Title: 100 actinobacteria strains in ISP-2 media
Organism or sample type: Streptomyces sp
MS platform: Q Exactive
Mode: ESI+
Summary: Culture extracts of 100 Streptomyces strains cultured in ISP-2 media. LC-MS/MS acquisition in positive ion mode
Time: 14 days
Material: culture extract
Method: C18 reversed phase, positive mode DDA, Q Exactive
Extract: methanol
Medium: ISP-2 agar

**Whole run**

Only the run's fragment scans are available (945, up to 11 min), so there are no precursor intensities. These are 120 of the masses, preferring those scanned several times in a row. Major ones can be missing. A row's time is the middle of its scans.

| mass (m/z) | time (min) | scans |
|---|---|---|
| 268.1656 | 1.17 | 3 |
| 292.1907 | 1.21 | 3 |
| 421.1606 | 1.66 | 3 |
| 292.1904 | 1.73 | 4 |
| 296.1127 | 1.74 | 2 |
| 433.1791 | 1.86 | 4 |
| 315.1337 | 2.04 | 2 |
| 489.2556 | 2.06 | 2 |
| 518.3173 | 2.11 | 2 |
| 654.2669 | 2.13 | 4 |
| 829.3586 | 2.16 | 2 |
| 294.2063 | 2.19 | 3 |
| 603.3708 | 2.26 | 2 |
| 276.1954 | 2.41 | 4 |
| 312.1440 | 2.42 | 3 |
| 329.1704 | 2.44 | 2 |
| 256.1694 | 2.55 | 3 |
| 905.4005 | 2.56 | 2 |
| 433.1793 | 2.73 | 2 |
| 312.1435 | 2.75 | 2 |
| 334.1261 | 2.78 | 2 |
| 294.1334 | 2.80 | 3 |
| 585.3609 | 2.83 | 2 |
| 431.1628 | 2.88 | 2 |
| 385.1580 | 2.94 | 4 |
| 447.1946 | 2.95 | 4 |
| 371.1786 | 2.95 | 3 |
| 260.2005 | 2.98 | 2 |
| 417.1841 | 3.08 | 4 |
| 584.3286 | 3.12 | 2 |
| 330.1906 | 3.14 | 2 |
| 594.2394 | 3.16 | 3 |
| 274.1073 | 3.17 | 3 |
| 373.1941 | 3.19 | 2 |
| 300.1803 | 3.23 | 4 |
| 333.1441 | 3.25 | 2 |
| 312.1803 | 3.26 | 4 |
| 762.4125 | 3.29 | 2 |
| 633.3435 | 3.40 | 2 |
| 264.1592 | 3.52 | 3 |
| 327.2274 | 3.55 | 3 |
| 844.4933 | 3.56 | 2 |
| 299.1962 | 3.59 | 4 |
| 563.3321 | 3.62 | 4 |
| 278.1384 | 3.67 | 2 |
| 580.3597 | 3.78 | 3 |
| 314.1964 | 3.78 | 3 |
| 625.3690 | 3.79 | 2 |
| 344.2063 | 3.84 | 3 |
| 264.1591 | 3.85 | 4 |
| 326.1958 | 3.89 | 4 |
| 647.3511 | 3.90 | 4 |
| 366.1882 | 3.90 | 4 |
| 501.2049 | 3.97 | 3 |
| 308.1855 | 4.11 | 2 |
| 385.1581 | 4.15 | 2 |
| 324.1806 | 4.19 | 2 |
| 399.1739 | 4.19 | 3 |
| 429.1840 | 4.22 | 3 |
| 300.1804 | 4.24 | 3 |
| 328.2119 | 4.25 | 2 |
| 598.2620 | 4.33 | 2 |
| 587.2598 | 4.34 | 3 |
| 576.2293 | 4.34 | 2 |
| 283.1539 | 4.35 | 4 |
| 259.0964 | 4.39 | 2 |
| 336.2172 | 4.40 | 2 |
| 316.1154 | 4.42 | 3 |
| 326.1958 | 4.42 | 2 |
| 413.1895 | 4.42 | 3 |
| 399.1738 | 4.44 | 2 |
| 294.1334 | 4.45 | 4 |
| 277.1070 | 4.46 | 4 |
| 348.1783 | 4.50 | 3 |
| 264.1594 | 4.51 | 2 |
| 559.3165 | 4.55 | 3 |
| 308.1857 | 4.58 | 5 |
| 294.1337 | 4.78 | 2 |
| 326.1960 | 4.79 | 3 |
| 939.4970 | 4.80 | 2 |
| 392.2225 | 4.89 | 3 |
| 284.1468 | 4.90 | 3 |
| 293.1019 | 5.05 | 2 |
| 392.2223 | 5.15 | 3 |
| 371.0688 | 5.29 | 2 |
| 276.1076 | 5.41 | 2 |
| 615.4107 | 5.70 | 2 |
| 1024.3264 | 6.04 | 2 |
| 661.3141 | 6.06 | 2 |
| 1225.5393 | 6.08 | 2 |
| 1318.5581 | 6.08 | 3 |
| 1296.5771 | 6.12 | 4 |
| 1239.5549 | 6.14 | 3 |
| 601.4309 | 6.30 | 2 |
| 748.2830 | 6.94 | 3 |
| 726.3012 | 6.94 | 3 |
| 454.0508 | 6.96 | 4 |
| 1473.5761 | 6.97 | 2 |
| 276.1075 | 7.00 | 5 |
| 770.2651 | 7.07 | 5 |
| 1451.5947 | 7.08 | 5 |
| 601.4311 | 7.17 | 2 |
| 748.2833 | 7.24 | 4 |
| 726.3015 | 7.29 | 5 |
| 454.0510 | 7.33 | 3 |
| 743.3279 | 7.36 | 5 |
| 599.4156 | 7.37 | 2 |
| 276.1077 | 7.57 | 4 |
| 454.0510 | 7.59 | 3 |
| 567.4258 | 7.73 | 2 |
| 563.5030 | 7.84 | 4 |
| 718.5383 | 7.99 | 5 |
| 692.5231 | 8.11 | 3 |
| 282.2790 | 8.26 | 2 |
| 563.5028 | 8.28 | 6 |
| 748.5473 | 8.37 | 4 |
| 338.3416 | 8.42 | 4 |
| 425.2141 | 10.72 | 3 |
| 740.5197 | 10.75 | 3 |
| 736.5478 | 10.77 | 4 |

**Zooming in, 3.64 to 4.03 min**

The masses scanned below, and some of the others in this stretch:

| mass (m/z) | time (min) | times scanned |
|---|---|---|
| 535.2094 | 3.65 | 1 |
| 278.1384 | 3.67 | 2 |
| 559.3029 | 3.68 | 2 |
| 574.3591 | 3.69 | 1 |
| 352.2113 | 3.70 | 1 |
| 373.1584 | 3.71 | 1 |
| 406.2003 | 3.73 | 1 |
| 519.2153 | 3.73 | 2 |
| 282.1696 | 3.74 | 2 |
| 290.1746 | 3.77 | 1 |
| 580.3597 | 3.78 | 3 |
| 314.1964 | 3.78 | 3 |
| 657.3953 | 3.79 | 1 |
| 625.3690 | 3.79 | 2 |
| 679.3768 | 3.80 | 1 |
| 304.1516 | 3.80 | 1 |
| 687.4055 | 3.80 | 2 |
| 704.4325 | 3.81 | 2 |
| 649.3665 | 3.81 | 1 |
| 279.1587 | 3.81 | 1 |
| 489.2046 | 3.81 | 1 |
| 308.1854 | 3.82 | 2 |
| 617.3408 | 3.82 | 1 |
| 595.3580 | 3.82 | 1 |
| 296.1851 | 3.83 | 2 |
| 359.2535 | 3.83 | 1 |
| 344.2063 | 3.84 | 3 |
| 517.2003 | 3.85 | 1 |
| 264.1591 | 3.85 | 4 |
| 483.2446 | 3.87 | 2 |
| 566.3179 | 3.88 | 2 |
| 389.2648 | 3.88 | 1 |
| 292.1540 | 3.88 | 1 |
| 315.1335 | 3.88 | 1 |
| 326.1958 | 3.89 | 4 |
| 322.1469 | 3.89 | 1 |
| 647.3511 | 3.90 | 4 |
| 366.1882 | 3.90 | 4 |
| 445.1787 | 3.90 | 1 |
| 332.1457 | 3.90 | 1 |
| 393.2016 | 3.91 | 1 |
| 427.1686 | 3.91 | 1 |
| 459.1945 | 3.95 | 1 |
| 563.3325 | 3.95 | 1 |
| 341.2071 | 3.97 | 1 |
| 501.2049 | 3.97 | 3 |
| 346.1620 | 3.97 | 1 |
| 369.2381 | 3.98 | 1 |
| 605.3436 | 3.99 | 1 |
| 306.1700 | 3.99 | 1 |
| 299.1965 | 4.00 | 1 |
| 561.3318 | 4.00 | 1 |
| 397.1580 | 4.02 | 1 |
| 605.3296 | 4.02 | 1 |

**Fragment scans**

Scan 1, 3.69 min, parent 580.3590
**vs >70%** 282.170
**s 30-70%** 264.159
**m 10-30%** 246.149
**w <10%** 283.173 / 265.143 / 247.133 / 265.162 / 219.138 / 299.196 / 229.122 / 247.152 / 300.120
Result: Ion formula probably C30H50N3O8+.
Assigned peaks: 246.149 C15H20NO2+ | 247.133 C15H19O3+ | 264.159 C15H22NO3+ | 265.143 C15H21O4+ | 282.170 C15H24NO4+

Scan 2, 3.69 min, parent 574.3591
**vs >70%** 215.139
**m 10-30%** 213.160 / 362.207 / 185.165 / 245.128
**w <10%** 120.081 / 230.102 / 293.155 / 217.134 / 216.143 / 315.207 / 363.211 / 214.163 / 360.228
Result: Likely formula C30H47N5O6 ([M+H]+, ion C30H48N5O6+). Class: Polypeptides.
Assigned peaks: 120.081 C8H10N+ | 185.165 C10H21N2O+ | 213.160 C11H21N2O2+ | 215.139 C10H19N2O3+ | 217.134 C13H17N2O+ | 245.128 C14H17N2O2+ | 293.155 C20H21O2+ | 362.207 C19H28N3O4+

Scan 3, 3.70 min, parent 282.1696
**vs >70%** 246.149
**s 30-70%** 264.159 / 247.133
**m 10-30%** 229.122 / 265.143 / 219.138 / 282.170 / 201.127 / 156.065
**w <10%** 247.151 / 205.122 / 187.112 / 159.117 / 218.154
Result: [M+H]+ of Cycloheximide (C15H23NO4); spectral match. CC1CC(C)C(=O)C(C(O)CC2CC(=O)NC(=O)C2)C1. (Organoheterocyclic compounds / Piperidines).
Assigned peaks: 159.117 C12H15+ | 187.112 C13H15O+ | 201.127 C14H17O+ | 205.122 C13H17O2+ | 218.154 C14H20NO+ | 219.138 C14H19O2+ | 229.122 C15H17O2+ | 246.149 C15H20NO2+ | 247.133 C15H19O3+ | 264.159 C15H22NO3+ | 265.143 C15H21O4+ | 282.170 precursor

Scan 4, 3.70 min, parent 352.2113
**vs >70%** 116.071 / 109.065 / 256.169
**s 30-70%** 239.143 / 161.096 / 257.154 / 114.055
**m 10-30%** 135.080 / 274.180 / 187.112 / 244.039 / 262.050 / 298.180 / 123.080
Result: Likely formula C19H29NO5 ([M+H]+, ion C19H30NO5+).
Assigned peaks: 109.065 C7H9O+ | 114.055 C5H8NO2+ | 116.071 C5H10NO2+ | 123.080 C8H11O+ | 135.080 C9H11O+ | 161.096 C11H13O+ | 187.112 C13H15O+ | 239.143 C17H19O+ | 256.169 C17H22NO+ | 257.154 C17H21O2+ | 274.180 C17H24NO2+ | 298.180 C19H24NO2+

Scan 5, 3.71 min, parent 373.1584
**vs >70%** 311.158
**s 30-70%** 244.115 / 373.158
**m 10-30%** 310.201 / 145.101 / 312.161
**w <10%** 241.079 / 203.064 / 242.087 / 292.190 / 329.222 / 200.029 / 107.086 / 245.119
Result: Losses from the precursor: C5H7NO3 to 244.115. Tentative formulas, best first: C20H25N2O3S+, score 0.51. If right, neutral C20H24N2O3S, [M+H]+. Under C20H25N2O3S+: fragment formulas: 311.158 C19H23N2S+, 244.115 C15H18NS+, 241.079 C14H13N2S+, 203.064 C11H11N2S+, 145.101 C11H13+. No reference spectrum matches.

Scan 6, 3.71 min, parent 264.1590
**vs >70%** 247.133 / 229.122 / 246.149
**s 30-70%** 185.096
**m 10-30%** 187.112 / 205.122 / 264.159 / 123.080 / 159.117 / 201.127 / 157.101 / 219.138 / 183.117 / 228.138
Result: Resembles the [M+H]+ spectrum of Cycloheximide (CC1CC(C)C(=O)C(C(O)CC2CC(=O)NC(=O)C2)C1, m/z 282.1700); the precursor differs by -H2O. (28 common, 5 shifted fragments) That gives C15H22NO3+. Treat the relationship as a lead only.
Assigned peaks: 123.080 C8H11O+ | 157.101 C12H13+ | 159.117 C12H15+ | 183.117 C14H15+ | 185.096 C13H13O+ | 187.112 C13H15O+ | 201.127 C14H17O+ | 205.122 C13H17O2+ | 219.138 C14H19O2+ | 228.138 C15H18NO+ | 229.122 C15H17O2+ | 246.149 C15H20NO2+ | 247.133 C15H19O3+ | 264.159 precursor

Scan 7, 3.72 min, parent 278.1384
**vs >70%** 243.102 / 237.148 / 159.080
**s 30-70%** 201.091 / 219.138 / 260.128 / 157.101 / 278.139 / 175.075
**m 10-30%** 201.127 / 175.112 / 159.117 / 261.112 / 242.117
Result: The ion is C15H20NO4+.
Assigned peaks: 157.101 C12H13+ | 159.080 C11H11O+ | 159.117 C12H15+ | 175.075 C11H11O2+ | 175.112 C12H15O+ | 201.091 C13H13O2+ | 201.127 C14H17O+ | 219.138 C14H19O2+ | 242.117 C15H16NO2+ | 243.102 C15H15O3+ | 260.128 C15H18NO3+ | 261.112 C15H17O4+ | 278.139 precursor

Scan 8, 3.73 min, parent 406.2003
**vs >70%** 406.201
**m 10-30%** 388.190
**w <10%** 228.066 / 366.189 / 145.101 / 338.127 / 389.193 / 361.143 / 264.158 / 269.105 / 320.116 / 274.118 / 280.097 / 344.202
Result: Losses from the precursor: H2O to 388.190, C2H7N to 361.143. By mass alone: 145.101 C11H13+. No formula scored well. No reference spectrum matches.

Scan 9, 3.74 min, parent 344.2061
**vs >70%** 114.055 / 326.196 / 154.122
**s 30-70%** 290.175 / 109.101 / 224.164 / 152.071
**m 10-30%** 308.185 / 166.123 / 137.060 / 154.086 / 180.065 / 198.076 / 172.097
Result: Formula C17H29NO6, ion [M+H]+. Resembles 3-hydroxy-6-[[(E)-3-hydroxy-2,4-dimethylhept-4-enoyl]amino]-2,4-dimethyl-5-oxohexanoic acid (CCC=C(C)C(O)C(C)C(=O)NCC(=O)C(C)C(O)C(C)C(=O)O) but not peak for peak; possibly an isomer.
Assigned peaks: 109.101 C8H13+ | 114.055 C5H8NO2+ | 137.060 C8H9O2+ | 152.071 C8H10NO2+ | 154.086 C8H12NO2+ | 154.122 C9H16NO+ | 166.123 C10H16NO+ | 172.097 C8H14NO3+ | 180.065 C9H10NO3+ | 198.076 C9H12NO4+ | 224.164 C13H22NO2+ | 290.175 C17H24NO3+ | 308.185 C17H26NO4+ | 326.196 C17H28NO5+

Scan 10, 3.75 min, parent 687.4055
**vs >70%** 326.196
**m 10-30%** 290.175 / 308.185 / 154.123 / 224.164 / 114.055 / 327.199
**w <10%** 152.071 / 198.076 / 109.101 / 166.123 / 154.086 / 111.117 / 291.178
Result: Ion formula probably C34H59N2O12+. Class: Hydroxy acids and derivatives. Another ion of the same compound would help confirm this.
Assigned peaks: 109.101 C8H13+ | 114.055 C5H8NO2+ | 152.071 C8H10NO2+ | 154.123 C9H16NO+ | 198.076 C9H12NO4+ | 224.164 C13H22NO2+ | 290.175 C17H24NO3+ | 308.185 C17H26NO4+ | 326.196 C17H28NO5+

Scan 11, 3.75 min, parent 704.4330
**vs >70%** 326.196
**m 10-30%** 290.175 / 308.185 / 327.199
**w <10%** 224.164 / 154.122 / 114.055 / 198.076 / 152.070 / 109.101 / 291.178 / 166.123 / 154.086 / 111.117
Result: Likely CCC=C(C)C(O)C(C)C(=O)NCC(=O)C(C)C(O)C(C)C(=O)O (C17H29NO6, [2M+NH4]+). Class: Hydroxy acids and derivatives. Another ion of the same compound would help confirm this.
Assigned peaks: 114.055 C5H8NO2+ | 154.122 C9H16NO+ | 224.164 C13H22NO2+ | 290.175 C17H24NO3+ | 308.185 C17H26NO4+ | 326.196 C17H28NO5+

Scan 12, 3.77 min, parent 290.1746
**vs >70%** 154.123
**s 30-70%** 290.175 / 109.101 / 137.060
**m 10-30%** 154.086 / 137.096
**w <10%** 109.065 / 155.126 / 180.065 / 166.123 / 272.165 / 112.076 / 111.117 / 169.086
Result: The ion is C17H24NO3+.
Assigned peaks: 109.065 C7H9O+ | 109.101 C8H13+ | 137.060 C8H9O2+ | 137.096 C9H13O+ | 154.086 C8H12NO2+ | 154.123 C9H16NO+ | 166.123 C10H16NO+ | 180.065 C9H10NO3+ | 290.175 precursor

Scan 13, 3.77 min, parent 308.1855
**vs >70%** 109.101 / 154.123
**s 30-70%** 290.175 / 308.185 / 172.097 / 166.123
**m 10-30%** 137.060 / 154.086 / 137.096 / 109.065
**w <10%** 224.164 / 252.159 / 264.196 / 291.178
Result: Comes out with scan 9, and together they fit one molecule, C17H29NO6, as [M+H]+ there and [M+H-2H2O]+ here. That would make the ion C17H26NO4+.
Assigned peaks: 109.065 C7H9O+ | 109.101 C8H13+ | 137.060 C8H9O2+ | 137.096 C9H13O+ | 154.086 C8H12NO2+ | 154.123 C9H16NO+ | 166.123 C10H16NO+ | 172.097 C8H14NO3+ | 224.164 C13H22NO2+ | 252.159 C14H22NO3+ | 264.196 C16H26NO2+ | 290.175 C17H24NO3+ | 308.185 precursor

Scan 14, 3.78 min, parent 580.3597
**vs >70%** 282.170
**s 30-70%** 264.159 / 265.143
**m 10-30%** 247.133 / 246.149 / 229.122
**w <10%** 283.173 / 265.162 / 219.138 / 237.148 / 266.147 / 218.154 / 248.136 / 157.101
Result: Ion formula probably C30H50N3O8+.
Assigned peaks: 219.138 C14H19O2+ | 229.122 C15H17O2+ | 246.149 C15H20NO2+ | 247.133 C15H19O3+ | 264.159 C15H22NO3+ | 265.143 C15H21O4+ | 282.170 C15H24NO4+

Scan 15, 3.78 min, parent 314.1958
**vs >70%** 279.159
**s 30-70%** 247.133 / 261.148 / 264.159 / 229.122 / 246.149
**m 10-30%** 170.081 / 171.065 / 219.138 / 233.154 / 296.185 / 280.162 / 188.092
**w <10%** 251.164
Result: The ion is C16H28NO5+.
Assigned peaks: 170.081 C8H12NO3+ | 171.065 C8H11O4+ | 188.092 C8H14NO4+ | 219.138 C14H19O2+ | 229.122 C15H17O2+ | 233.154 C15H21O2+ | 246.149 C15H20NO2+ | 247.133 C15H19O3+ | 251.164 C15H23O3+ | 261.148 C16H21O3+ | 264.159 C15H22NO3+ | 279.159 C16H23O4+ | 296.185 C16H26NO4+

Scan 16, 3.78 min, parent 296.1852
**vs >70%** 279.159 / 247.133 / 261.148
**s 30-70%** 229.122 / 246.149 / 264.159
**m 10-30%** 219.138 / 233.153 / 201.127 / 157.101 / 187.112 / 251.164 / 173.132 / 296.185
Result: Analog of Cycloheximide (CC1CC(C)C(=O)C(C(O)CC2CC(=O)NC(=O)C2)C1); mass difference +14.0157, +CH2. 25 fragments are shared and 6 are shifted. That gives C16H25NO4 ([M+H]+). The link is tentative.
Assigned peaks: 157.101 C12H13+ | 173.132 C13H17+ | 187.112 C13H15O+ | 201.127 C14H17O+ | 219.138 C14H19O2+ | 229.122 C15H17O2+ | 233.153 C15H21O2+ | 246.149 C15H20NO2+ | 247.133 C15H19O3+ | 251.164 C15H23O3+ | 261.148 C16H21O3+ | 264.159 C15H22NO3+ | 279.159 C16H23O4+ | 296.185 precursor

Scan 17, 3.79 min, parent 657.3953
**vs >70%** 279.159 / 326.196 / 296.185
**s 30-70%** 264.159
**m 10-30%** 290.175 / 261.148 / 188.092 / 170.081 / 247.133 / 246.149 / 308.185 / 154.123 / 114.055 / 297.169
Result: Tentative formulas, best first: C33H57N2O11+, score 0.52. Under C33H57N2O11+: assigned ions: 326.196 C17H28NO5+, 308.185 C17H26NO4+, 297.169 C16H25O5+, 296.185 C16H26NO4+, 290.175 C17H24NO3+, 279.159 C16H23O4+, 264.159 C15H22NO3+, 261.148 C16H21O3+, 247.133 C15H19O3+, 246.149 C15H20NO2+, 188.092 C8H14NO4+, 170.081 C8H12NO3+, 154.123 C9H16NO+, 114.055 C5H8NO2+. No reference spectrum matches.

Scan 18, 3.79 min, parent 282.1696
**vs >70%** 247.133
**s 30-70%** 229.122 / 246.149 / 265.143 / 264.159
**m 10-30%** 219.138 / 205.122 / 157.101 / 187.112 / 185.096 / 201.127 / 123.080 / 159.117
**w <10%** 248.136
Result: Cycloheximide, C15H23NO4, [M+H]+, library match (level 2). SMILES CC1CC(C)C(=O)C(C(O)CC2CC(=O)NC(=O)C2)C1.
Assigned peaks: 123.080 C8H11O+ | 157.101 C12H13+ | 159.117 C12H15+ | 185.096 C13H13O+ | 187.112 C13H15O+ | 201.127 C14H17O+ | 205.122 C13H17O2+ | 219.138 C14H19O2+ | 229.122 C15H17O2+ | 246.149 C15H20NO2+ | 247.133 C15H19O3+ | 264.159 C15H22NO3+ | 265.143 C15H21O4+

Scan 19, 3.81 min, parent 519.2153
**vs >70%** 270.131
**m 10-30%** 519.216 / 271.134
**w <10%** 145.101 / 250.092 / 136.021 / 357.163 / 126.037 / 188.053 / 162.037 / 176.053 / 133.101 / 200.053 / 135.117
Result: By mass alone: 145.101 C11H13+. Tentative formulas, best first: C26H35N2O7S+, score 0.17. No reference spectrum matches.

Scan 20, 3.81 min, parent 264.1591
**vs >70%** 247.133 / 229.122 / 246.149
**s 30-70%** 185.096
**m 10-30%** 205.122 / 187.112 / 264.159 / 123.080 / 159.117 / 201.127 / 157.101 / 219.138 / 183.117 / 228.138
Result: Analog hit: Cycloheximide | CC1CC(C)C(=O)C(C(O)CC2CC(=O)NC(=O)C2)C1 | [M+H]+ | delta -18.0106 | -H2O. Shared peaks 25, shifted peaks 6. Ion formula C15H22NO3+. The formula is firmer than the structure.
Assigned peaks: 123.080 C8H11O+ | 157.101 C12H13+ | 159.117 C12H15+ | 183.117 C14H15+ | 185.096 C13H13O+ | 187.112 C13H15O+ | 201.127 C14H17O+ | 205.122 C13H17O2+ | 219.138 C14H19O2+ | 228.138 C15H18NO+ | 229.122 C15H17O2+ | 246.149 C15H20NO2+ | 247.133 C15H19O3+ | 264.159 precursor

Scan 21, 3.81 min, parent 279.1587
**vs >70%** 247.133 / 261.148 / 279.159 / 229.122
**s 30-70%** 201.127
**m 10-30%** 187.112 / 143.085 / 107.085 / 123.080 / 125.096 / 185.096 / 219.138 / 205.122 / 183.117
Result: Appears at about the same time as scan 16, and together they fit one molecule, C16H25NO4, as [M+H]+ there and [M+H-NH3]+ here. The ion is then C16H23O4+.
Assigned peaks: 107.085 C8H11+ | 123.080 C8H11O+ | 125.096 C8H13O+ | 143.085 C11H11+ | 183.117 C14H15+ | 185.096 C13H13O+ | 187.112 C13H15O+ | 201.127 C14H17O+ | 205.122 C13H17O2+ | 219.138 C14H19O2+ | 229.122 C15H17O2+ | 247.133 C15H19O3+ | 261.148 C16H21O3+ | 279.159 precursor

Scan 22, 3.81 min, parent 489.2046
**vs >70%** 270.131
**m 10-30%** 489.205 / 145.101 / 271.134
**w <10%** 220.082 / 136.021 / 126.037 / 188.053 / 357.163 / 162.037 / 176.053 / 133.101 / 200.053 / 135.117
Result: By mass alone: 145.101 C11H13+. Tentative formulas, best first: C25H33N2O6S+, score 0.13. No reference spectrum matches.

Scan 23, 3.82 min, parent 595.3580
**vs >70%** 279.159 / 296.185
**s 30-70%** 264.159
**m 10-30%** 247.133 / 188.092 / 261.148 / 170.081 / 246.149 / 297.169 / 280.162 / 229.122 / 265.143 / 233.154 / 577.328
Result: Tentative formulas, best first: C31H51N2O9+, score 0.26. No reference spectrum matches.

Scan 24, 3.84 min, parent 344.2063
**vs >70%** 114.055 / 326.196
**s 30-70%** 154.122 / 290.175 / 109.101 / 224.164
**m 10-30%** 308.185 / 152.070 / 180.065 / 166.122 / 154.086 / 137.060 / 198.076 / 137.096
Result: Tentative: 3-hydroxy-6-[[(E)-3-hydroxy-2,4-dimethylhept-4-enoyl]amino]-2,4-dimethyl-5-oxohexanoic acid (C17H29NO6, [M+H]+), CCC=C(C)C(O)C(C)C(=O)NCC(=O)C(C)C(O)C(C)C(=O)O, or a close isomer.
Assigned peaks: 109.101 C8H13+ | 114.055 C5H8NO2+ | 137.060 C8H9O2+ | 137.096 C9H13O+ | 152.070 C8H10NO2+ | 154.086 C8H12NO2+ | 154.122 C9H16NO+ | 166.122 C10H16NO+ | 180.065 C9H10NO3+ | 198.076 C9H12NO4+ | 224.164 C13H22NO2+ | 290.175 C17H24NO3+ | 308.185 C17H26NO4+ | 326.196 C17H28NO5+

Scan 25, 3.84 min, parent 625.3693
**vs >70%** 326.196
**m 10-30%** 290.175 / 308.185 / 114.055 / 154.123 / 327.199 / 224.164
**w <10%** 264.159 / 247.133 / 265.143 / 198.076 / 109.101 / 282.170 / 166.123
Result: By mass alone: 114.055 C5H8NO2+. Tentative formulas, best first: C32H53N2O10+, score 0.22. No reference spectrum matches.

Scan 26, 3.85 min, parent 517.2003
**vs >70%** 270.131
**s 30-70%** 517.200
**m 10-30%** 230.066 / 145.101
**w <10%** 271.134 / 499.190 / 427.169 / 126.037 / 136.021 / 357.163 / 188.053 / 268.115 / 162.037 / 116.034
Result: Tentative formulas, best first: C26H33N2O7S+, score 0.50. If right, neutral C26H32N2O7S, [M+H]+. Under C26H33N2O7S+: fragments: 499.190 C26H31N2O6S+, 427.169 C23H27N2O4S+, 270.131 C17H20NS+, 230.066 C9H12NO6+, 145.101 C11H13+, 126.037 C6H8NS+. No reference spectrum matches.

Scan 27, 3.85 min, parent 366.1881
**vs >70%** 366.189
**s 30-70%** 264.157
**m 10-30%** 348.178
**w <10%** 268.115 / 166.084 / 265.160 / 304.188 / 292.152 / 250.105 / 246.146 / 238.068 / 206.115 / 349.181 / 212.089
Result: Elutes with scan 9, and the two masses fit one molecule, C17H29NO6, as [M+H]+ there and [M+Na]+ here. Level 2: 3-hydroxy-6-[[(E)-3-hydroxy-2,4-dimethylhept-4-enoyl]amino]-2,4-dimethyl-5-oxohexanoic acid | C17H29NO6 | [M+Na]+ | CCC=C(C)C(O)C(C)C(=O)NCC(=O)C(C)C(O)C(C)C(=O)O Regioisomers cannot be ruled out by MS2. (Organic acids and derivatives / Hydroxy acids and derivatives).
Assigned peaks: 166.084 C7H13NNaO2+ | 206.115 C10H17NNaO2+ | 212.089 C8H15NNaO4+ | 238.068 C9H13NNaO5+ | 246.146 C13H21NNaO2+ | 250.105 C11H17NNaO4+ | 264.157 C13H23NNaO3+ | 268.115 C11H19NNaO5+ | 292.152 C14H23NNaO4+ | 348.178 C17H27NNaO5+ | 366.189 precursor

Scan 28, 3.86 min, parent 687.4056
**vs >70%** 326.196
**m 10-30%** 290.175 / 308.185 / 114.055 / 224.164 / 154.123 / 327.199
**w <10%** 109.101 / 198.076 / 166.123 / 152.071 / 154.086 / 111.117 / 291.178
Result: Elutes with scan 11, and the two masses fit one molecule, C17H29NO6, as [2M+NH4]+ there and [2M+H]+ here. So this ion is probably C34H59N2O12+.
Assigned peaks: 109.101 C8H13+ | 114.055 C5H8NO2+ | 154.123 C9H16NO+ | 198.076 C9H12NO4+ | 224.164 C13H22NO2+ | 290.175 C17H24NO3+ | 308.185 C17H26NO4+ | 326.196 C17H28NO5+

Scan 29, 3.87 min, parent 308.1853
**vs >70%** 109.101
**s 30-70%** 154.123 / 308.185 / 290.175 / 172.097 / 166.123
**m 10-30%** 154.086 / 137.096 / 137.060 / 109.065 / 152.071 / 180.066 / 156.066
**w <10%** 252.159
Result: Comes out with scan 9, and the two masses fit one molecule, C17H29NO6, as [M+H]+ there and [M+H-2H2O]+ here. That would make the ion C17H26NO4+.
Assigned peaks: 109.065 C7H9O+ | 109.101 C8H13+ | 137.060 C8H9O2+ | 137.096 C9H13O+ | 152.071 C8H10NO2+ | 154.086 C8H12NO2+ | 154.123 C9H16NO+ | 156.066 C7H10NO3+ | 166.123 C10H16NO+ | 172.097 C8H14NO3+ | 180.066 C9H10NO3+ | 252.159 C14H22NO3+ | 290.175 C17H24NO3+ | 308.185 precursor

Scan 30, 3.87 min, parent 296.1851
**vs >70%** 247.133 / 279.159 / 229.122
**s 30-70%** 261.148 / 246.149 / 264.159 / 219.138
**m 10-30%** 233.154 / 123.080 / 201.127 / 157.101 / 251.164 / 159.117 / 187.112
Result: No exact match. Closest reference: Cycloheximide, CC1CC(C)C(=O)C(C(O)CC2CC(=O)NC(=O)C2)C1 ([M+H]+ 282.1700), shifted by +14.0157 (+CH2). (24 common, 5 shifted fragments) That gives C16H25NO4 ([M+H]+). Treat the relationship as a lead only.
Assigned peaks: 123.080 C8H11O+ | 157.101 C12H13+ | 159.117 C12H15+ | 187.112 C13H15O+ | 201.127 C14H17O+ | 219.138 C14H19O2+ | 229.122 C15H17O2+ | 233.154 C15H21O2+ | 246.149 C15H20NO2+ | 247.133 C15H19O3+ | 251.164 C15H23O3+ | 261.148 C16H21O3+ | 264.159 C15H22NO3+ | 279.159 C16H23O4+

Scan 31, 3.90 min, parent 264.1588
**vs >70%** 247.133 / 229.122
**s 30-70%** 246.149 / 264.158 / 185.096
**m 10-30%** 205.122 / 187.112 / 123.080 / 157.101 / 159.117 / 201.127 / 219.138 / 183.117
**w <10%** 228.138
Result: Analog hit: Cycloheximide | CC1CC(C)C(=O)C(C(O)CC2CC(=O)NC(=O)C2)C1 | [M+H]+ | delta -18.0106 | -H2O. (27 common, 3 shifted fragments) Ion formula C15H22NO3+. The formula is firmer than the structure.
Assigned peaks: 123.080 C8H11O+ | 157.101 C12H13+ | 159.117 C12H15+ | 183.117 C14H15+ | 185.096 C13H13O+ | 187.112 C13H15O+ | 201.127 C14H17O+ | 205.122 C13H17O2+ | 219.138 C14H19O2+ | 228.138 C15H18NO+ | 229.122 C15H17O2+ | 246.149 C15H20NO2+ | 247.133 C15H19O3+ | 264.158 precursor

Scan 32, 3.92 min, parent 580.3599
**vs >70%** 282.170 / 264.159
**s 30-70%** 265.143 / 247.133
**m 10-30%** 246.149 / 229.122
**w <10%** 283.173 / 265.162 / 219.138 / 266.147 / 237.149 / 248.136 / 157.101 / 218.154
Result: Ion formula probably C30H50N3O8+.
Assigned peaks: 219.138 C14H19O2+ | 229.122 C15H17O2+ | 246.149 C15H20NO2+ | 247.133 C15H19O3+ | 264.159 C15H22NO3+ | 265.143 C15H21O4+ | 282.170 C15H24NO4+

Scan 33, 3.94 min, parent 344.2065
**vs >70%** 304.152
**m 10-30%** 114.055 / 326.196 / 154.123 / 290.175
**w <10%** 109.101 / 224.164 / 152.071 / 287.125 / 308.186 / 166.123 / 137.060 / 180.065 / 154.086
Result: Elutes with scan 27, and together they fit one molecule, C17H29NO6, as [M+Na]+ there and [M+H]+ here. That would make the ion C17H30NO6+.

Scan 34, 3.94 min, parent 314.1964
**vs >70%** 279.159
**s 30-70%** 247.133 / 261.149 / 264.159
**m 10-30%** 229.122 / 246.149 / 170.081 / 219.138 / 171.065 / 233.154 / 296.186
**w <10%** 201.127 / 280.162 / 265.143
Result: The ion is C16H28NO5+.
Assigned peaks: 170.081 C8H12NO3+ | 171.065 C8H11O4+ | 201.127 C14H17O+ | 219.138 C14H19O2+ | 229.122 C15H17O2+ | 233.154 C15H21O2+ | 246.149 C15H20NO2+ | 247.133 C15H19O3+ | 261.149 C16H21O3+ | 264.159 C15H22NO3+ | 265.143 C15H21O4+ | 279.159 C16H23O4+ | 296.186 C16H26NO4+

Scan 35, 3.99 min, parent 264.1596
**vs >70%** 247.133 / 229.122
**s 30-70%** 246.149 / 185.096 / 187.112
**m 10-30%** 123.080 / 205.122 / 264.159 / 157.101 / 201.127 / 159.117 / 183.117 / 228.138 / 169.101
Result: The ion is C15H22NO3+.
Assigned peaks: 123.080 C8H11O+ | 157.101 C12H13+ | 159.117 C12H15+ | 169.101 C13H13+ | 183.117 C14H15+ | 185.096 C13H13O+ | 187.112 C13H15O+ | 201.127 C14H17O+ | 205.122 C13H17O2+ | 228.138 C15H18NO+ | 229.122 C15H17O2+ | 246.149 C15H20NO2+ | 247.133 C15H19O3+ | 264.159 precursor

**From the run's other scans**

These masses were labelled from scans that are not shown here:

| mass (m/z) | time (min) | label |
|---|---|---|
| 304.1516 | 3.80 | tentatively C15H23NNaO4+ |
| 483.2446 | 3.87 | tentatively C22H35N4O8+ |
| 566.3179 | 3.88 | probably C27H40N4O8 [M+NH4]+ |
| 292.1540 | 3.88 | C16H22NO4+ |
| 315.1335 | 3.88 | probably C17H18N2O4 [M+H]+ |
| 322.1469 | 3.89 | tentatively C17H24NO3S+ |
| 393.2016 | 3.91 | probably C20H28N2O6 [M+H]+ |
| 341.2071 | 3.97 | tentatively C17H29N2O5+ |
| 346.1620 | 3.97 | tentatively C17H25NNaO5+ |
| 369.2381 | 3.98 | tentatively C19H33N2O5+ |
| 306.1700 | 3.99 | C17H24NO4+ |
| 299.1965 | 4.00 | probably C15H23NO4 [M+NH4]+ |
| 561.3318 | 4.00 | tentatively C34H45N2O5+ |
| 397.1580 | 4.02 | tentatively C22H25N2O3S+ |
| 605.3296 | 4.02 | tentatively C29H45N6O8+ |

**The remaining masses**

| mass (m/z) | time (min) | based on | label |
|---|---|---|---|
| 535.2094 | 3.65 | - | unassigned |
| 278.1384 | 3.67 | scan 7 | C15H20NO4+ |
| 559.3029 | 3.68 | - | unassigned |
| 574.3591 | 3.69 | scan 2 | probably C30H47N5O6 [M+H]+ |
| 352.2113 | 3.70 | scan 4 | probably C19H29NO5 [M+H]+ |
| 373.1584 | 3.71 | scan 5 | unassigned |
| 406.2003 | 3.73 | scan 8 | unassigned |
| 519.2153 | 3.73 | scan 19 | unassigned |
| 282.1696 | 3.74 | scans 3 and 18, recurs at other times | putatively Cycloheximide, C15H23NO4 [M+H]+ (perhaps background, or a peak's tail) |
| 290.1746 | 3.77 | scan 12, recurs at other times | C17H24NO3+ (perhaps background, or a peak's tail) |
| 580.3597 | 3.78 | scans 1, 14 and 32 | tentatively C30H50N3O8+ |
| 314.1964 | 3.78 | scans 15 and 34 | C16H28NO5+ |
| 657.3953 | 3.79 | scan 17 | unassigned |
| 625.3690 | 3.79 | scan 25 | unassigned |
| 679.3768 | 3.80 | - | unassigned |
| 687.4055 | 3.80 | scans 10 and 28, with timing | probably [2M+H]+ of the molecule that gives 704.4325 (C17H29NO6) |
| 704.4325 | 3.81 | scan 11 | likely CCC=C(C)C(O)C(C)C(=O)NCC(=O)C(C)C(O)C(C)C(=O)O, C17H29NO6 [2M+NH4]+ |
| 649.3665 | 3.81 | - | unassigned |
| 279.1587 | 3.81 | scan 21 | C16H23O4+ |
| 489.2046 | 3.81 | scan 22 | unassigned |
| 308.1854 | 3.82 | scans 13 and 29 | C17H26NO4+ |
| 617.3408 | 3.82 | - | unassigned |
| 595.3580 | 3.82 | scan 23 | unassigned |
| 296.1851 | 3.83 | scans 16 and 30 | probably C16H25NO4 [M+H]+ |
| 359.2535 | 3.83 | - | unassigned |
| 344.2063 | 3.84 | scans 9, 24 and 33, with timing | probably [M+H]+ of the molecule that gives 366.1882 (C17H29NO6) |
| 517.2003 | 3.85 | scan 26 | unassigned |
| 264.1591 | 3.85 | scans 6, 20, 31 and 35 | C15H22NO3+ |
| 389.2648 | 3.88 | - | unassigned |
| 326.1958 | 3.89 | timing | probably [M+H-H2O]+ of the molecule that gives 704.4325 (C17H29NO6) |
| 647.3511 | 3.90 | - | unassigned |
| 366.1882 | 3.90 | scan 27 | putatively 3-hydroxy-6-[[(E)-3-hydroxy-2,4-dimethylhept-4-enoyl]amino]-2,4-dimethyl-5-oxohexanoic acid, C17H29NO6 [M+Na]+ |
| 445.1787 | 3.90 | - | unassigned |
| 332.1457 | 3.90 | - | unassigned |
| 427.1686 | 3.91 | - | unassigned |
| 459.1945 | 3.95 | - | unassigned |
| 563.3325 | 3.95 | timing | probably [2M+H]+ of the molecule that gives 299.1965 (C15H23NO4) |
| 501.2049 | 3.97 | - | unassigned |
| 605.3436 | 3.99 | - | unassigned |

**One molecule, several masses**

- At 3.81 min, 3 masses probably come from one molecule, likely CCC=C(C)C(O)C(C)C(=O)NCC(=O)C(C)C(O)C(C)C(=O)O (C17H29NO6): 704.4325 [2M+NH4]+, 326.1958 [M+H-H2O]+ and 687.4055 [2M+H]+.
- At 3.90 min, 2 masses probably come from one molecule, putatively 3-hydroxy-6-[[(E)-3-hydroxy-2,4-dimethylhept-4-enoyl]amino]-2,4-dimethyl-5-oxohexanoic acid (C17H29NO6): 366.1882 [M+Na]+ and 344.2063 [M+H]+.
- At 4.00 min, 2 masses probably come from one molecule, C15H23NO4: 299.1965 [M+NH4]+ and 563.3325 [2M+H]+.